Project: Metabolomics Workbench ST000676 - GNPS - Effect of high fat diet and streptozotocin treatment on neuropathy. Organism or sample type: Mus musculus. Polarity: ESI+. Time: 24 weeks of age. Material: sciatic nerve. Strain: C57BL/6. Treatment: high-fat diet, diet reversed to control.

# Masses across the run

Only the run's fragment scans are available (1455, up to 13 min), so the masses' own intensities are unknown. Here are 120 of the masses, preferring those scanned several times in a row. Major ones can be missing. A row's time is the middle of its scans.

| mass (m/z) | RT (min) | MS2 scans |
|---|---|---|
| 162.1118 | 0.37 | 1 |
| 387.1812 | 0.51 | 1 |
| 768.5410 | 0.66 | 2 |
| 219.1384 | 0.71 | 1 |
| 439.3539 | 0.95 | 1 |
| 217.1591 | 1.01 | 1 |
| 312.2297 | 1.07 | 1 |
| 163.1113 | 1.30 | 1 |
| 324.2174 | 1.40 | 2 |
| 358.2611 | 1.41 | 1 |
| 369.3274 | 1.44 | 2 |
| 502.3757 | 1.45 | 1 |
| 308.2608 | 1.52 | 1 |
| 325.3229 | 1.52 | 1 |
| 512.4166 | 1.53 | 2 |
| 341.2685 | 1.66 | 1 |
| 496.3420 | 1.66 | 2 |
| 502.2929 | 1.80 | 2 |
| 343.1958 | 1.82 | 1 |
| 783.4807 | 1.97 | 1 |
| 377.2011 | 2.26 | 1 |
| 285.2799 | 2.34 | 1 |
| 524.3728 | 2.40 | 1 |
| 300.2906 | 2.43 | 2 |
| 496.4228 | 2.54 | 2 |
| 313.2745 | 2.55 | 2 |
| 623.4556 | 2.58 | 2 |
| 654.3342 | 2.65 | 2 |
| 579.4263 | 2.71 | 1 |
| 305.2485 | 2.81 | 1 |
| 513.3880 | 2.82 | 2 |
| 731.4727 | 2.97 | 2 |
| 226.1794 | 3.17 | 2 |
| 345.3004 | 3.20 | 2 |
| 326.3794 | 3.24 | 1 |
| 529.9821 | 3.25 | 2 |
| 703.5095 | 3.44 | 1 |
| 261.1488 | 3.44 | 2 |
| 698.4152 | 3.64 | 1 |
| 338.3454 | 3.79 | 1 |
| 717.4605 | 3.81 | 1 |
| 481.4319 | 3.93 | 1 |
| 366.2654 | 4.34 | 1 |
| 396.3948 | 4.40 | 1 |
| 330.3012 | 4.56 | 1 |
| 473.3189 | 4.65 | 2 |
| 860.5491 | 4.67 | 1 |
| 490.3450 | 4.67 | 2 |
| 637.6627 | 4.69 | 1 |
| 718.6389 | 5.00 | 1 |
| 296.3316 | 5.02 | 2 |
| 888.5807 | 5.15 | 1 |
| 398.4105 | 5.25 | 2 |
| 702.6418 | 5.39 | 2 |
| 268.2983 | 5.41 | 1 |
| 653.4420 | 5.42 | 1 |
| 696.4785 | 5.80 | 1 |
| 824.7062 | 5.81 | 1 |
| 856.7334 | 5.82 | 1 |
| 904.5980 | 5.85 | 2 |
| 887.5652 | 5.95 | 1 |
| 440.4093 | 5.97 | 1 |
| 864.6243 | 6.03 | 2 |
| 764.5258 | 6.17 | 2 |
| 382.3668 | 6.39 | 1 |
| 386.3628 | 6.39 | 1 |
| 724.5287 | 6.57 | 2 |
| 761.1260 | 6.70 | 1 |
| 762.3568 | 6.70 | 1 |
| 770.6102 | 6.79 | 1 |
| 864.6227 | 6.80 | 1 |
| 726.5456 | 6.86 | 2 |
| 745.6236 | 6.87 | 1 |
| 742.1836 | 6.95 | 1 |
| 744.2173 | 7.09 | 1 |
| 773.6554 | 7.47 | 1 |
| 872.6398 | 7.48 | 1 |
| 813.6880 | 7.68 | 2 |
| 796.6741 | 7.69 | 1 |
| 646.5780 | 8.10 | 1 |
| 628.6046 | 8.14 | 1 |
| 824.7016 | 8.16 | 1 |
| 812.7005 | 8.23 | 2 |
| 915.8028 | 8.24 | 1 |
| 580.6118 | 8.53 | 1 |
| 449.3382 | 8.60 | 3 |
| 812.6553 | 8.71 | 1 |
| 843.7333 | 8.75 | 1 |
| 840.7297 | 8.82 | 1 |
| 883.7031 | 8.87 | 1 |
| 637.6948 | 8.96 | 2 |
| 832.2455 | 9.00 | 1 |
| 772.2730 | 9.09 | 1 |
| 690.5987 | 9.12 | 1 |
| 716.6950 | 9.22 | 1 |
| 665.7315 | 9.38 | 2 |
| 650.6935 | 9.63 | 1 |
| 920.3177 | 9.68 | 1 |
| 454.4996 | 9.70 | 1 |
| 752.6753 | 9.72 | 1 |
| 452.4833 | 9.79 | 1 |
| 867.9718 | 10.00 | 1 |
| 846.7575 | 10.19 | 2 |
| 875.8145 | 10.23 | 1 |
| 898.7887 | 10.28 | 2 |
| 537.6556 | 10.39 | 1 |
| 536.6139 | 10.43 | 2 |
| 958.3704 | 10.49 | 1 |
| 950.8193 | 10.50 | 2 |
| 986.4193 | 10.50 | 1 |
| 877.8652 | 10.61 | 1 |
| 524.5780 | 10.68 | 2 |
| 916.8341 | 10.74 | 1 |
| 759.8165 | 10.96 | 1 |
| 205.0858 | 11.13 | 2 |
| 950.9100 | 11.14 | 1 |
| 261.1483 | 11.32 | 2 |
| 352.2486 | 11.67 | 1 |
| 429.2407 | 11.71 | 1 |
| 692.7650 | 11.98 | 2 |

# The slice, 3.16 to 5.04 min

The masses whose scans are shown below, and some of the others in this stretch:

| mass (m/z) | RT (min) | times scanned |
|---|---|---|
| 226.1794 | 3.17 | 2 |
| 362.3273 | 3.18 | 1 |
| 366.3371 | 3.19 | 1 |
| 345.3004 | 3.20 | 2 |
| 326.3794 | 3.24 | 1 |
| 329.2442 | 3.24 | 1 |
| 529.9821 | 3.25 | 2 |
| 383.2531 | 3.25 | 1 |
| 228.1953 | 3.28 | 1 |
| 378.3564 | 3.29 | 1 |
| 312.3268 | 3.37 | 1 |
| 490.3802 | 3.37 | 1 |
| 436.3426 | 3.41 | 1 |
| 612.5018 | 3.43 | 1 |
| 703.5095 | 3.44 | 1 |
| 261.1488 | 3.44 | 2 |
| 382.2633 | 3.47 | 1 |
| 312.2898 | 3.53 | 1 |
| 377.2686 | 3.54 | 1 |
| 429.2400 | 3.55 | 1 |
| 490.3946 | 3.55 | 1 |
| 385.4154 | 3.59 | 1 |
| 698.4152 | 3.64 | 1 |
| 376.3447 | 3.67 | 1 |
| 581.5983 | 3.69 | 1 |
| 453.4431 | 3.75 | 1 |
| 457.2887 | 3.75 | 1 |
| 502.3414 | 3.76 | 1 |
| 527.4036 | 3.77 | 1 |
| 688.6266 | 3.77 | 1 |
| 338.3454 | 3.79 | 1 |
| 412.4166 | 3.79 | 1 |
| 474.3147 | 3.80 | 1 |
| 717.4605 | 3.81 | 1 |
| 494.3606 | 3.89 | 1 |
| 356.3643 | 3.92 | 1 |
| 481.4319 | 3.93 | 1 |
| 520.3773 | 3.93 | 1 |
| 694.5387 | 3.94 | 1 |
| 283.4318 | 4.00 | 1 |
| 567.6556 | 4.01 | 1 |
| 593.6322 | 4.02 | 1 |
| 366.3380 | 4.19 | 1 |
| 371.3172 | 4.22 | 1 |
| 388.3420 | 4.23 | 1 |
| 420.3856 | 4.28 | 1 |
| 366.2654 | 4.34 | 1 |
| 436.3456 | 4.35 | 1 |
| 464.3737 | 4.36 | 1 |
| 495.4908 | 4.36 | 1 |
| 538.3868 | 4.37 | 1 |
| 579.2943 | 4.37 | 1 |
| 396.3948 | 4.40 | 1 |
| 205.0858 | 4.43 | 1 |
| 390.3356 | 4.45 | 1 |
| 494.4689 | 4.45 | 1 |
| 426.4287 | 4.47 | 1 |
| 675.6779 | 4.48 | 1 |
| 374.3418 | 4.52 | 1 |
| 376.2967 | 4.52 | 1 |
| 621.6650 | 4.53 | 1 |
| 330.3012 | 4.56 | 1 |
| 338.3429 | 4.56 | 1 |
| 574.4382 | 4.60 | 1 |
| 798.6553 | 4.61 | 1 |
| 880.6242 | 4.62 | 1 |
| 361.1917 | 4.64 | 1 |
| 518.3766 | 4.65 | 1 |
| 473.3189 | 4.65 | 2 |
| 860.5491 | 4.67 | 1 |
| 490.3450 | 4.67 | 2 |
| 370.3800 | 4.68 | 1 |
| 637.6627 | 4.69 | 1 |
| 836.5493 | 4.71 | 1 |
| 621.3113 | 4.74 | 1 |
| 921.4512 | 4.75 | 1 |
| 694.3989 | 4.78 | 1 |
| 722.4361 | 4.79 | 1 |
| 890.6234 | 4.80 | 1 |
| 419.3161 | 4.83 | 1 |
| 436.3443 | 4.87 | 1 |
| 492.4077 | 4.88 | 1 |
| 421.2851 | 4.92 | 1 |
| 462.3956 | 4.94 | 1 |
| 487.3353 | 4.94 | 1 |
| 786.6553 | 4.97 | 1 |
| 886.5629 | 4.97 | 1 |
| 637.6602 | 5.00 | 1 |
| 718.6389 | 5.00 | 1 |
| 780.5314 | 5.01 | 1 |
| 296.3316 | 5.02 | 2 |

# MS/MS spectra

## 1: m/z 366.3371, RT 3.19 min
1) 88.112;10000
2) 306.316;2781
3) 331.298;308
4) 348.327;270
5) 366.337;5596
Composition C23H44NO2+; not identified further.
Peak assignments:
  88.112 C5H14N+
  306.316 C21H40N+
  366.337 C23H44NO2+ (precursor)
Candidates for C23H43NO2 [M+H]+, with the chance of each:
  N-pentyl-11-[(2S,3R)-3-pentyloxiran-2-yl]undec-9-enamide, CCCCCNC(=O)CCCCCCCC=CCC1OC1CCCCC, p=0.25
  none of these, p=0.75

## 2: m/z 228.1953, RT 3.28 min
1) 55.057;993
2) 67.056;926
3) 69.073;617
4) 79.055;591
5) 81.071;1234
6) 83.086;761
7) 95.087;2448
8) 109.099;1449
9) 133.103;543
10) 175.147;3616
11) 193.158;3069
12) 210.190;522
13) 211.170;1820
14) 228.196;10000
Composition C13H26NO2+; not identified further. Class: Fatty Acyls.
Peak assignments:
  79.055 C6H7+
  83.086 C6H11+
  95.087 C7H11+
  175.147 C13H19+
  193.158 C13H21O+
  211.170 C13H23O2+
  228.196 C13H26NO2+ (precursor)

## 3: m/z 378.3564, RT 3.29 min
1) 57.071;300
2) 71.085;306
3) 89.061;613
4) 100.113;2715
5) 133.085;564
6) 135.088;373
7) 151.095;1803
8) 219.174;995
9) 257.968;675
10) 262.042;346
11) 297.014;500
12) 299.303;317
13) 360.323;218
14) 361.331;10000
Best ion formula, uncertain: C21H48NO4+.
Peak assignments:
  151.095 C6H15O4+
  361.331 C21H45O4+

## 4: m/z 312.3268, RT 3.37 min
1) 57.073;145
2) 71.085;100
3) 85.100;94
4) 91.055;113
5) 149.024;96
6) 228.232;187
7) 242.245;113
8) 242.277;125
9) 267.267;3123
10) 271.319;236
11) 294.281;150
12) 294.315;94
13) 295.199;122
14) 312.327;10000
Composition C20H42NO+; not identified further.
Peak assignments:
  228.232 C14H30NO+
  267.267 C18H35O+
  312.327 C20H42NO+ (precursor)

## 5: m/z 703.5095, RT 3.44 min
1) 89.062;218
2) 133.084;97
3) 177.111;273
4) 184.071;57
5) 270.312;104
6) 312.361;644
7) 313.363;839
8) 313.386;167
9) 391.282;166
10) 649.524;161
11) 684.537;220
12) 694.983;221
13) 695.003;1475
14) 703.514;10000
Best ion formula, uncertain: C40H72NaO8+. Another ion of the same compound would help confirm this.

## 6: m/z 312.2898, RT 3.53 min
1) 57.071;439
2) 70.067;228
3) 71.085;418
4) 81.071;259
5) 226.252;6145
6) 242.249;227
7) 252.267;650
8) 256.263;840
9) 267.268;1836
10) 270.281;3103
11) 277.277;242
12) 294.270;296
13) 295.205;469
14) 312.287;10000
Best ion formula, uncertain: C19H38NO2+.
Peak assignments:
  71.085 C5H11+
  226.252 C15H32N+
  252.267 C17H34N+
  256.263 C16H34NO+
  267.268 C18H35O+
  312.287 C19H38NO2+ (precursor)

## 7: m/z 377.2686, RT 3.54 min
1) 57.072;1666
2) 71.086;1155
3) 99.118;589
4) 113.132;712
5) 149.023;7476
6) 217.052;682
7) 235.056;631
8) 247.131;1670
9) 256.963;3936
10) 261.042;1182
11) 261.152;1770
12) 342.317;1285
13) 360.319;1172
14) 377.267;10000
C23H37O4+; most likely C23H36O4 as [M+H]+. No structure assigned.

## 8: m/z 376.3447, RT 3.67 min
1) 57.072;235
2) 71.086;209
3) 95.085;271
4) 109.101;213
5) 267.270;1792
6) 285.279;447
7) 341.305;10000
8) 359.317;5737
C21H46NO4+; most likely C21H42O4 as [M+NH4]+. No structure assigned. Class: Glycerolipids.
Peak assignments:
  267.270 C18H35O+
  285.279 C18H37O2+
  341.305 C21H41O3+
  359.317 C21H43O4+

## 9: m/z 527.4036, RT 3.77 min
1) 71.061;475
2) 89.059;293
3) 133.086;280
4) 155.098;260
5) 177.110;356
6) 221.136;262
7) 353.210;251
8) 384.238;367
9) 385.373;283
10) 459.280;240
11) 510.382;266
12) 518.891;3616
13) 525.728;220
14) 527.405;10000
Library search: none. No confident formula. Low-mass fragments fit 133.086 C6H13O3+, 89.059 C4H9O2+, 71.061 C3H7N2+.

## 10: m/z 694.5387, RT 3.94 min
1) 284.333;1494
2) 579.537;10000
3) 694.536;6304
Composition C37H77NO8P+; not identified further.

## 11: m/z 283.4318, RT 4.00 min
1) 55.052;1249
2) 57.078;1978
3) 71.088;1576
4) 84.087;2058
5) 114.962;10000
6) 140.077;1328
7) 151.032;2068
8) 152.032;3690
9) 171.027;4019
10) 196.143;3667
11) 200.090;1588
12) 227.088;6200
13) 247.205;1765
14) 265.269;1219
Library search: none. No confident formula.

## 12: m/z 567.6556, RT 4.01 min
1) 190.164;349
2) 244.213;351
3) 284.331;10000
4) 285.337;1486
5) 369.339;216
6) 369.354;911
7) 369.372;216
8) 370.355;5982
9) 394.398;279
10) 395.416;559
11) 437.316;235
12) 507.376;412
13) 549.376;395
Best ion formula, uncertain: C38H83N2+. Class: Organonitrogen compounds.
Peak assignments:
  284.331 C19H42N+

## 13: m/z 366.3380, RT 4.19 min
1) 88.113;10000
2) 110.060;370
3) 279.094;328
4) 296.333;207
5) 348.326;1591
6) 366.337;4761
Composition C23H44NO2+; not identified further.
Peak assignments:
  88.113 C5H14N+
  348.326 C23H42NO+
  366.337 C23H44NO2+ (precursor)
Candidates for C23H43NO2 [M+H]+, with the chance of each:
  N-pentyl-11-[(2S,3R)-3-pentyloxiran-2-yl]undec-9-enamide, CCCCCNC(=O)CCCCCCCC=CCC1OC1CCCCC, p=0.25
  none of these, p=0.75

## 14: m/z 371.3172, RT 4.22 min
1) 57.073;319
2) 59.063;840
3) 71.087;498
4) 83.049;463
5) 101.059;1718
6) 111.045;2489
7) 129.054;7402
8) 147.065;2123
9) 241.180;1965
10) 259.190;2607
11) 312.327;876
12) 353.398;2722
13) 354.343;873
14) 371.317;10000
Tentatively Di(2-ethylhexyl) adipate, CCCCC(CC)COC(=O)CCCCC(=O)OCC(CC)CCCC (C22H42O4, [M+H]+). Class: Fatty Acyls.
Peak assignments:
  83.049 C5H7O+
  101.059 C5H9O2+
  111.045 C6H7O2+
  129.054 C6H9O3+
  147.065 C6H11O4+
  241.180 C14H25O3+
  259.190 C14H27O4+
  371.317 C22H43O4+ (precursor)
Candidates for C22H42O4 [M+H]+, with the chance of each:
  Di(2-ethylhexyl) adipate, CCCCC(CC)COC(=O)CCCCC(=O)OCC(CC)CCCC, p=0.56
  Dioctyl adipate, CCCCCCCCOC(=O)CCCCC(=O)OCCCCCCCC, p=0.12
  bis(6-methylheptyl) hexanedioate, CC(C)CCCCCOC(=O)CCCCC(=O)OCCCCCC(C)C, p=0.04
  none of these, p=0.28

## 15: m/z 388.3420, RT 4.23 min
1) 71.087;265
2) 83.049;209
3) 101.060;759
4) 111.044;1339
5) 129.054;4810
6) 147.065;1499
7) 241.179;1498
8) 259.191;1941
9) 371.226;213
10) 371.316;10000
Appears at about the same time as scan 14, and the two masses fit one molecule, C22H42O4, as [M+H]+ there and [M+NH4]+ here. So this ion is probably C22H46NO4+.
Peak assignments:
  101.060 C5H9O2+
  111.044 C6H7O2+
  129.054 C6H9O3+
  147.065 C6H11O4+
  259.191 C14H27O4+
  371.316 C22H43O4+

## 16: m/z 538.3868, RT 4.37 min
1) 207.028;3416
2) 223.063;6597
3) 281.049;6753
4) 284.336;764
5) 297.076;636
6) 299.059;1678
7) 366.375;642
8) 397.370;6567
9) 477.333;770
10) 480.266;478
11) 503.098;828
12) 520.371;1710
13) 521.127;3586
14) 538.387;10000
Fragments are those of a lysophosphatidylethanolamine. Mass fits LPE 22:0, C27H56NO7P, as [M+H]+. The spectrum gives chain length, not branching or attachment site.
Peak assignments:
  366.375 C24H48NO+
  397.370 C25H49O3+
  477.333 C25H50O6P+
  538.387 C27H57NO7P+ (precursor)

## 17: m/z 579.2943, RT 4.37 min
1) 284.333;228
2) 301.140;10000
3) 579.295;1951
Composition C32H44NaO8+; not identified further.
Peak assignments:
  301.140 C16H22NaO4+
  579.295 C32H44NaO8+ (precursor)

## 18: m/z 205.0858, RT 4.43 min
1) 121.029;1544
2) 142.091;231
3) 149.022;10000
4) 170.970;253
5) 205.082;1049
[M+H-H2O]+ of C12H14O4; probably Monobutyl phthalate, CCCCOC(=O)c1ccccc1C(=O)O or a near isomer. Class: Benzene and substituted derivatives.
Peak assignments:
  121.029 C7H5O2+
  149.022 C8H5O3+
Candidates for C12H14O4 [M+H-H2O]+, with the chance of each:
  Monobutyl phthalate, CCCCOC(=O)c1ccccc1C(=O)O, p=0.39
  none of these, p=0.61

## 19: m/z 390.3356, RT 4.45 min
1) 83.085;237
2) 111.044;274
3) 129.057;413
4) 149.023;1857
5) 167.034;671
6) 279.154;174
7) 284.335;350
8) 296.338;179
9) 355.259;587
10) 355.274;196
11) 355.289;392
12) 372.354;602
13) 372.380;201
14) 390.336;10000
Composition C23H45NNaO2+; not identified further. Another ion of the same compound would help confirm this.

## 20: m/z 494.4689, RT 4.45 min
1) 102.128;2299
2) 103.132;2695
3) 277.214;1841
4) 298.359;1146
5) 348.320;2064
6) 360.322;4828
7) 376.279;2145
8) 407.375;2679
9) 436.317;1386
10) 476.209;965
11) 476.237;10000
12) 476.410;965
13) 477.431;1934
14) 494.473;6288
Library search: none. No confident formula. Low-mass fragments fit 102.128 C6H16N+.

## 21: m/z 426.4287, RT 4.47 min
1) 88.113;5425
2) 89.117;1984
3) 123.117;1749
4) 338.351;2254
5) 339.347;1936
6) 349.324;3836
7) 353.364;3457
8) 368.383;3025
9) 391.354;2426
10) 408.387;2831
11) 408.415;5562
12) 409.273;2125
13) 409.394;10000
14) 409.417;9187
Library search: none. No confident formula. Losses from the precursor: H2O to 408.415. Low-mass fragments fit 123.117 C9H15+.

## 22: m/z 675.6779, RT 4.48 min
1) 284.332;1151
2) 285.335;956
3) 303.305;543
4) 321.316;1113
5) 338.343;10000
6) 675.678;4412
Composition C44H87N2O2+; not identified further. Class: Fatty Acyls.
Peak assignments:
  284.332 C19H42N+
  303.305 C22H39+
  321.316 C22H41O+
  338.343 C22H44NO+
  675.678 C44H87N2O2+ (precursor)

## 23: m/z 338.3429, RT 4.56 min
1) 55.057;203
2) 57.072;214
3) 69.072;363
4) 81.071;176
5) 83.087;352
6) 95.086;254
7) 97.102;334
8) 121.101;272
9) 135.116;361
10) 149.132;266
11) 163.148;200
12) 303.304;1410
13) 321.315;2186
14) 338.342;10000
Composition C22H44NO+; not identified further. Class: Fatty Acyls.
Peak assignments:
  81.071 C6H9+
  95.086 C7H11+
  97.102 C7H13+
  121.101 C9H13+
  135.116 C10H15+
  149.132 C11H17+
  163.148 C12H19+
  303.304 C22H39+
  321.315 C22H41O+
  338.342 C22H44NO+ (precursor)

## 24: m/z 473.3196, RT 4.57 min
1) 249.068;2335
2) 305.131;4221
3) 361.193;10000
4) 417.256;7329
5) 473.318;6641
Best ion formula, uncertain: C29H46O3P+. Class: Benzene and substituted derivatives.
Peak assignments:
  249.068 C13H14O3P+
  305.131 C17H22O3P+
  361.193 C21H30O3P+
  417.256 C25H38O3P+
  473.318 C29H46O3P+ (precursor)

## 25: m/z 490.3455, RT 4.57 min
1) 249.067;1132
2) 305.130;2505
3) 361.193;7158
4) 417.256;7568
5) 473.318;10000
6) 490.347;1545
Best ion formula, uncertain: C29H49NO3P+. Class: Benzene and substituted derivatives.
Peak assignments:
  249.067 C13H14O3P+
  305.130 C17H22O3P+
  361.193 C21H30O3P+
  417.256 C25H38O3P+
  473.318 C29H46O3P+
  490.347 C29H49NO3P+ (precursor)

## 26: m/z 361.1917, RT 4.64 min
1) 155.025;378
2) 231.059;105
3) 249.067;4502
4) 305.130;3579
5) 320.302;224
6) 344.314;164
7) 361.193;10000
C21H30O3P+; most likely C21H29O3P as [M+H]+. No structure assigned.
Peak assignments:
  249.067 C13H14O3P+
  305.130 C17H22O3P+
  361.193 C21H30O3P+ (precursor)

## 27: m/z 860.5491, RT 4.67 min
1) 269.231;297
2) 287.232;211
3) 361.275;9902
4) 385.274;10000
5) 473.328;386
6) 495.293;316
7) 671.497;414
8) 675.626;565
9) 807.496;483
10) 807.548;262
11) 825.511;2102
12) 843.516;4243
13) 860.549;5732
Best ion formula, uncertain: C48H79NO10P+.
Peak assignments:
  361.275 C23H37O3+
  807.496 C48H72O8P+
  825.511 C48H74O9P+
  843.516 C48H76O10P+
  860.549 C48H79NO10P+ (precursor)

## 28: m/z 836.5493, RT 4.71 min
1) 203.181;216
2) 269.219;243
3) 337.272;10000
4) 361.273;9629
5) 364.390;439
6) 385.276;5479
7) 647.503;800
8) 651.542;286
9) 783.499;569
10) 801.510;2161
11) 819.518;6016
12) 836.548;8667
Composition C46H79NO10P+; not identified further. Class: Glycerophospholipids.
Peak assignments:
  337.272 C21H37O3+
  361.273 C23H37O3+
  783.499 C46H72O8P+
  801.510 C46H74O9P+
  819.518 C46H76O10P+
  836.548 C46H79NO10P+ (precursor)

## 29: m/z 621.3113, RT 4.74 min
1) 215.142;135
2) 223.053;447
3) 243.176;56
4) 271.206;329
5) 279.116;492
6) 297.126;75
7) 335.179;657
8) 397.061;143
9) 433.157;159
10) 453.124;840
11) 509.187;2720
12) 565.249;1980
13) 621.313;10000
C33H51O7P2+; most likely C33H50O7P2 as [M+H]+. No structure assigned. Class: Benzene and substituted derivatives.
Peak assignments:
  215.142 C15H19O+
  271.206 C19H27O+
  397.061 C17H19O7P2+
  433.157 C19H31O7P2+
  453.124 C21H27O7P2+
  509.187 C25H35O7P2+
  565.249 C29H43O7P2+
  621.313 C33H51O7P2+ (precursor)

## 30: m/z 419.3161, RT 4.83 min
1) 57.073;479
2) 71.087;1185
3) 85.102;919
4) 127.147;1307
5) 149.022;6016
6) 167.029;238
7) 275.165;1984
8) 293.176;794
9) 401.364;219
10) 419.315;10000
Composition C26H43O4+; not identified further.
Peak assignments:
  85.102 C6H13+
  127.147 C9H19+
  149.022 C8H5O3+
  275.165 C17H23O3+
  293.176 C17H25O4+
  419.315 C26H43O4+ (precursor)

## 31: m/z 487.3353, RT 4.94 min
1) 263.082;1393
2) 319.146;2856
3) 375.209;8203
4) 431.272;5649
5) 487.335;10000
C30H48O3P+; most likely C30H47O3P as [M+H]+. No structure assigned.
Peak assignments:
  263.082 C14H16O3P+
  319.146 C18H24O3P+
  375.209 C22H32O3P+
  431.272 C26H40O3P+
  487.335 C30H48O3P+ (precursor)
Candidates for C30H47O3P [M+H]+, with the chance of each:
  CCP(=O)(Oc1ccc(C(C)(C)C)cc1C(C)(C)C)Oc1ccc(C(C)(C)C)cc1C(C)(C)C (in silico), p=0.08
  bis(2,4-ditert-butyl-6-methylphenyl) hydrogen phosphite, Cc1cc(C(C)(C)C)cc(C(C)(C)C)c1OP(O)Oc1c(C)cc(C(C)(C)C)cc1C(C)(C)C, p=0.06
  bis(2,4-ditert-butylphenyl) ethyl phosphite, CCOP(Oc1ccc(C(C)(C)C)cc1C(C)(C)C)Oc1ccc(C(C)(C)C)cc1C(C)(C)C, p=0.04
  bis(2,6-ditert-butyl-4-methylphenyl) hydrogen phosphite, Cc1cc(C(C)(C)C)c(OP(O)Oc2c(C(C)(C)C)cc(C)cc2C(C)(C)C)c(C(C)(C)C)c1, p=0.04
  none of these, p=0.78

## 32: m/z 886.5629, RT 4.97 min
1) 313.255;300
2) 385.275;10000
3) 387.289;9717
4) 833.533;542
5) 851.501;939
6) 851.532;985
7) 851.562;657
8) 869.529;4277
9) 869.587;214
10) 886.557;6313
C50H81NO10P+; most likely C50H77O10P as [M+NH4]+. No structure assigned. Class: Glycerophospholipids.
Peak assignments:
  385.275 C25H37O3+
  387.289 C25H39O3+
  833.533 C47H78O10P+
  869.529 C50H78O10P+
  886.557 C50H81NO10P+ (precursor)

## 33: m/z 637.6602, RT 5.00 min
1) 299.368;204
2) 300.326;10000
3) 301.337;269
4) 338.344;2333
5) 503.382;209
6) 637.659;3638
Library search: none. Formula candidates: C41H85N2O2+, score 0.17.

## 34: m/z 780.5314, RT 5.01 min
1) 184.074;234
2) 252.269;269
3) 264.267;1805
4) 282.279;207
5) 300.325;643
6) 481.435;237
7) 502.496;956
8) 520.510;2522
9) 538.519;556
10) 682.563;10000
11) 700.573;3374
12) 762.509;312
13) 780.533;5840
C40H78NO11S+; most likely C40H77NO11S as [M+H]+. No structure assigned.
Peak assignments:
  264.267 C18H34N+
  300.325 C19H42NO+
  502.496 C34H64NO+
  520.510 C34H66NO2+
  538.519 C34H68NO3+
  682.563 C40H76NO7+
  700.573 C40H78NO8+
  780.533 C40H78NO11S+ (precursor)

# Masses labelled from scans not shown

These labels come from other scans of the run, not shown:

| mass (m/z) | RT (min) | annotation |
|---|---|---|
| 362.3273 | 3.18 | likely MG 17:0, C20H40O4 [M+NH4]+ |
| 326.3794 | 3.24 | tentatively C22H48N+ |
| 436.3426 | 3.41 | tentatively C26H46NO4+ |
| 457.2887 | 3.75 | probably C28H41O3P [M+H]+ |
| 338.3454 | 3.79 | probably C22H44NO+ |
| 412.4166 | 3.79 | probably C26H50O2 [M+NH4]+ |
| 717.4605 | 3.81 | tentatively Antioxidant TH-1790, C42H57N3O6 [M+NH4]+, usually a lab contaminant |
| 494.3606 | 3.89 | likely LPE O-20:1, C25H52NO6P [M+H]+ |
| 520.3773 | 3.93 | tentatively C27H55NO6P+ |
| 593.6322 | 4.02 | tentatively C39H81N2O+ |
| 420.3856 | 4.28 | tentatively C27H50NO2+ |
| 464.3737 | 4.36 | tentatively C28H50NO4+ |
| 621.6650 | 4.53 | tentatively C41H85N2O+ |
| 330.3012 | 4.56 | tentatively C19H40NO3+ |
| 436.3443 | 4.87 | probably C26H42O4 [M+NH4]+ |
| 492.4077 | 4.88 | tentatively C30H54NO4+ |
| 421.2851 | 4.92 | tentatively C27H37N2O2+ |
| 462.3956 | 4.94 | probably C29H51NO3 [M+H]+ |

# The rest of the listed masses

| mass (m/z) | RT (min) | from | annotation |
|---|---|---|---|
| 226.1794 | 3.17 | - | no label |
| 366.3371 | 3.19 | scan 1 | C23H44NO2+ |
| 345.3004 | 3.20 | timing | probably [M+H]+ of the molecule that gives 362.3273 (likely MG 17:0) |
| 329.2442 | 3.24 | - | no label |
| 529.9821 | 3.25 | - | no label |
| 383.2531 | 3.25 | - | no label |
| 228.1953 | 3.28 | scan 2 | C13H26NO2+ |
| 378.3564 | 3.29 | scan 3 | tentatively C21H48NO4+ |
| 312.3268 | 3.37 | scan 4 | C20H42NO+ |
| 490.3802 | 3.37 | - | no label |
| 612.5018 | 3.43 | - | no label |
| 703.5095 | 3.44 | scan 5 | tentatively C40H72NaO8+ |
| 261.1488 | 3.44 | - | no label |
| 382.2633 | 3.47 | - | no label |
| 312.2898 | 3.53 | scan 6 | tentatively C19H38NO2+ |
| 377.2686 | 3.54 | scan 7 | probably C23H36O4 [M+H]+ |
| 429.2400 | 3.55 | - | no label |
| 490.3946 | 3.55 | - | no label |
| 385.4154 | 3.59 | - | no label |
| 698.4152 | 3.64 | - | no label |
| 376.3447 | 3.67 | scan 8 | probably C21H42O4 [M+NH4]+ |
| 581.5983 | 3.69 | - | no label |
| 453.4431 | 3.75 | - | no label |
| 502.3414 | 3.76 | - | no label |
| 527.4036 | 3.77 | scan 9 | no label |
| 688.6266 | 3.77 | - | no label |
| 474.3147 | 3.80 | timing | probably [M+NH4]+ of the molecule that gives 457.2887 (C28H41O3P) |
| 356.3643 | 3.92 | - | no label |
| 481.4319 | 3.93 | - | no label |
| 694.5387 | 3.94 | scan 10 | probably C37H77NO8P+ |
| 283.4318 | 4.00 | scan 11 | no label |
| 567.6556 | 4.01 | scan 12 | tentatively C38H83N2+ |
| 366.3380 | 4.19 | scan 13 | C23H44NO2+ |
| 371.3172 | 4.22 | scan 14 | tentatively Di(2-ethylhexyl) adipate, C22H42O4 [M+H]+, usually a lab contaminant |
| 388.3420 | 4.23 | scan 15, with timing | probably [M+NH4]+ of the molecule that gives 371.3172 (tentatively Di(2-ethylhexyl) adipate), usually a lab contaminant |
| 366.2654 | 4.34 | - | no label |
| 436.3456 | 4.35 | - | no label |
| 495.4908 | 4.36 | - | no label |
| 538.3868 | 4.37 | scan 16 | LPE 22:0, C27H56NO7P [M+H]+ |
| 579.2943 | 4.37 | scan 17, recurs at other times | C32H44NaO8+ (perhaps background, or a peak's tail) |
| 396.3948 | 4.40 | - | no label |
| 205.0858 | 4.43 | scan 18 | likely Monobutyl phthalate or an isomer, C12H14O4 [M+H-H2O]+, usually a lab contaminant |
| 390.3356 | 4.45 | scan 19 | probably C23H45NNaO2+ |
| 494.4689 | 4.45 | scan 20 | no label |
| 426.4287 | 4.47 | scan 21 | no label |
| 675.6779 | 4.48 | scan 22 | C44H87N2O2+ |
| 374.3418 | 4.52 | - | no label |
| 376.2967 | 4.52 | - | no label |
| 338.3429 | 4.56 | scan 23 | C22H44NO+ |
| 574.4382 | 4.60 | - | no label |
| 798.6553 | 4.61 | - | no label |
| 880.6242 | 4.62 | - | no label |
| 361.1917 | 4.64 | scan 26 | probably C21H29O3P [M+H]+ |
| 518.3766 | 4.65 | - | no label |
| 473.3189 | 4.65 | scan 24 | tentatively C29H46O3P+ |
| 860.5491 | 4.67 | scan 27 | tentatively C48H79NO10P+ |
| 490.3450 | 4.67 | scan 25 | tentatively C29H49NO3P+ |
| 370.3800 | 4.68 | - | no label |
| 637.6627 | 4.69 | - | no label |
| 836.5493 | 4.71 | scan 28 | C46H79NO10P+ |
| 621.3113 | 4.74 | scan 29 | probably C33H50O7P2 [M+H]+ |
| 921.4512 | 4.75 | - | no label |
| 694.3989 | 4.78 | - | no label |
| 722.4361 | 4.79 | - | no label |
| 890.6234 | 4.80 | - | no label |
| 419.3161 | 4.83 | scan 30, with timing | probably [M+H]+ of the molecule that gives 436.3443 (C26H42O4) |
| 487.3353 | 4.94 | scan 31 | probably C30H47O3P [M+H]+ |
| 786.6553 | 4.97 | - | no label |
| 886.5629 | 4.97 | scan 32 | probably C50H77O10P [M+NH4]+ |
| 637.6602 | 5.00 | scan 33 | no label |
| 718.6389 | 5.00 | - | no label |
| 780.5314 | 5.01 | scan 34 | probably C40H77NO11S [M+H]+ |
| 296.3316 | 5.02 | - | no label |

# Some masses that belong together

- At 3.18 min, 2 masses probably come from one molecule, likely MG 17:0 (C20H40O4): 362.3273 [M+NH4]+ and 345.3004 [M+H]+.
- At 3.75 min, 2 masses probably come from one molecule, C28H41O3P: 457.2887 [M+H]+ and 474.3147 [M+NH4]+.
- At 4.22 min, 2 masses probably come from one molecule, tentatively Di(2-ethylhexyl) adipate (C22H42O4), usually a lab contaminant: 371.3172 [M+H]+ and 388.3420 [M+NH4]+.
- At 4.87 min, 2 masses probably come from one molecule, C26H42O4: 436.3443 [M+NH4]+ and 419.3161 [M+H]+.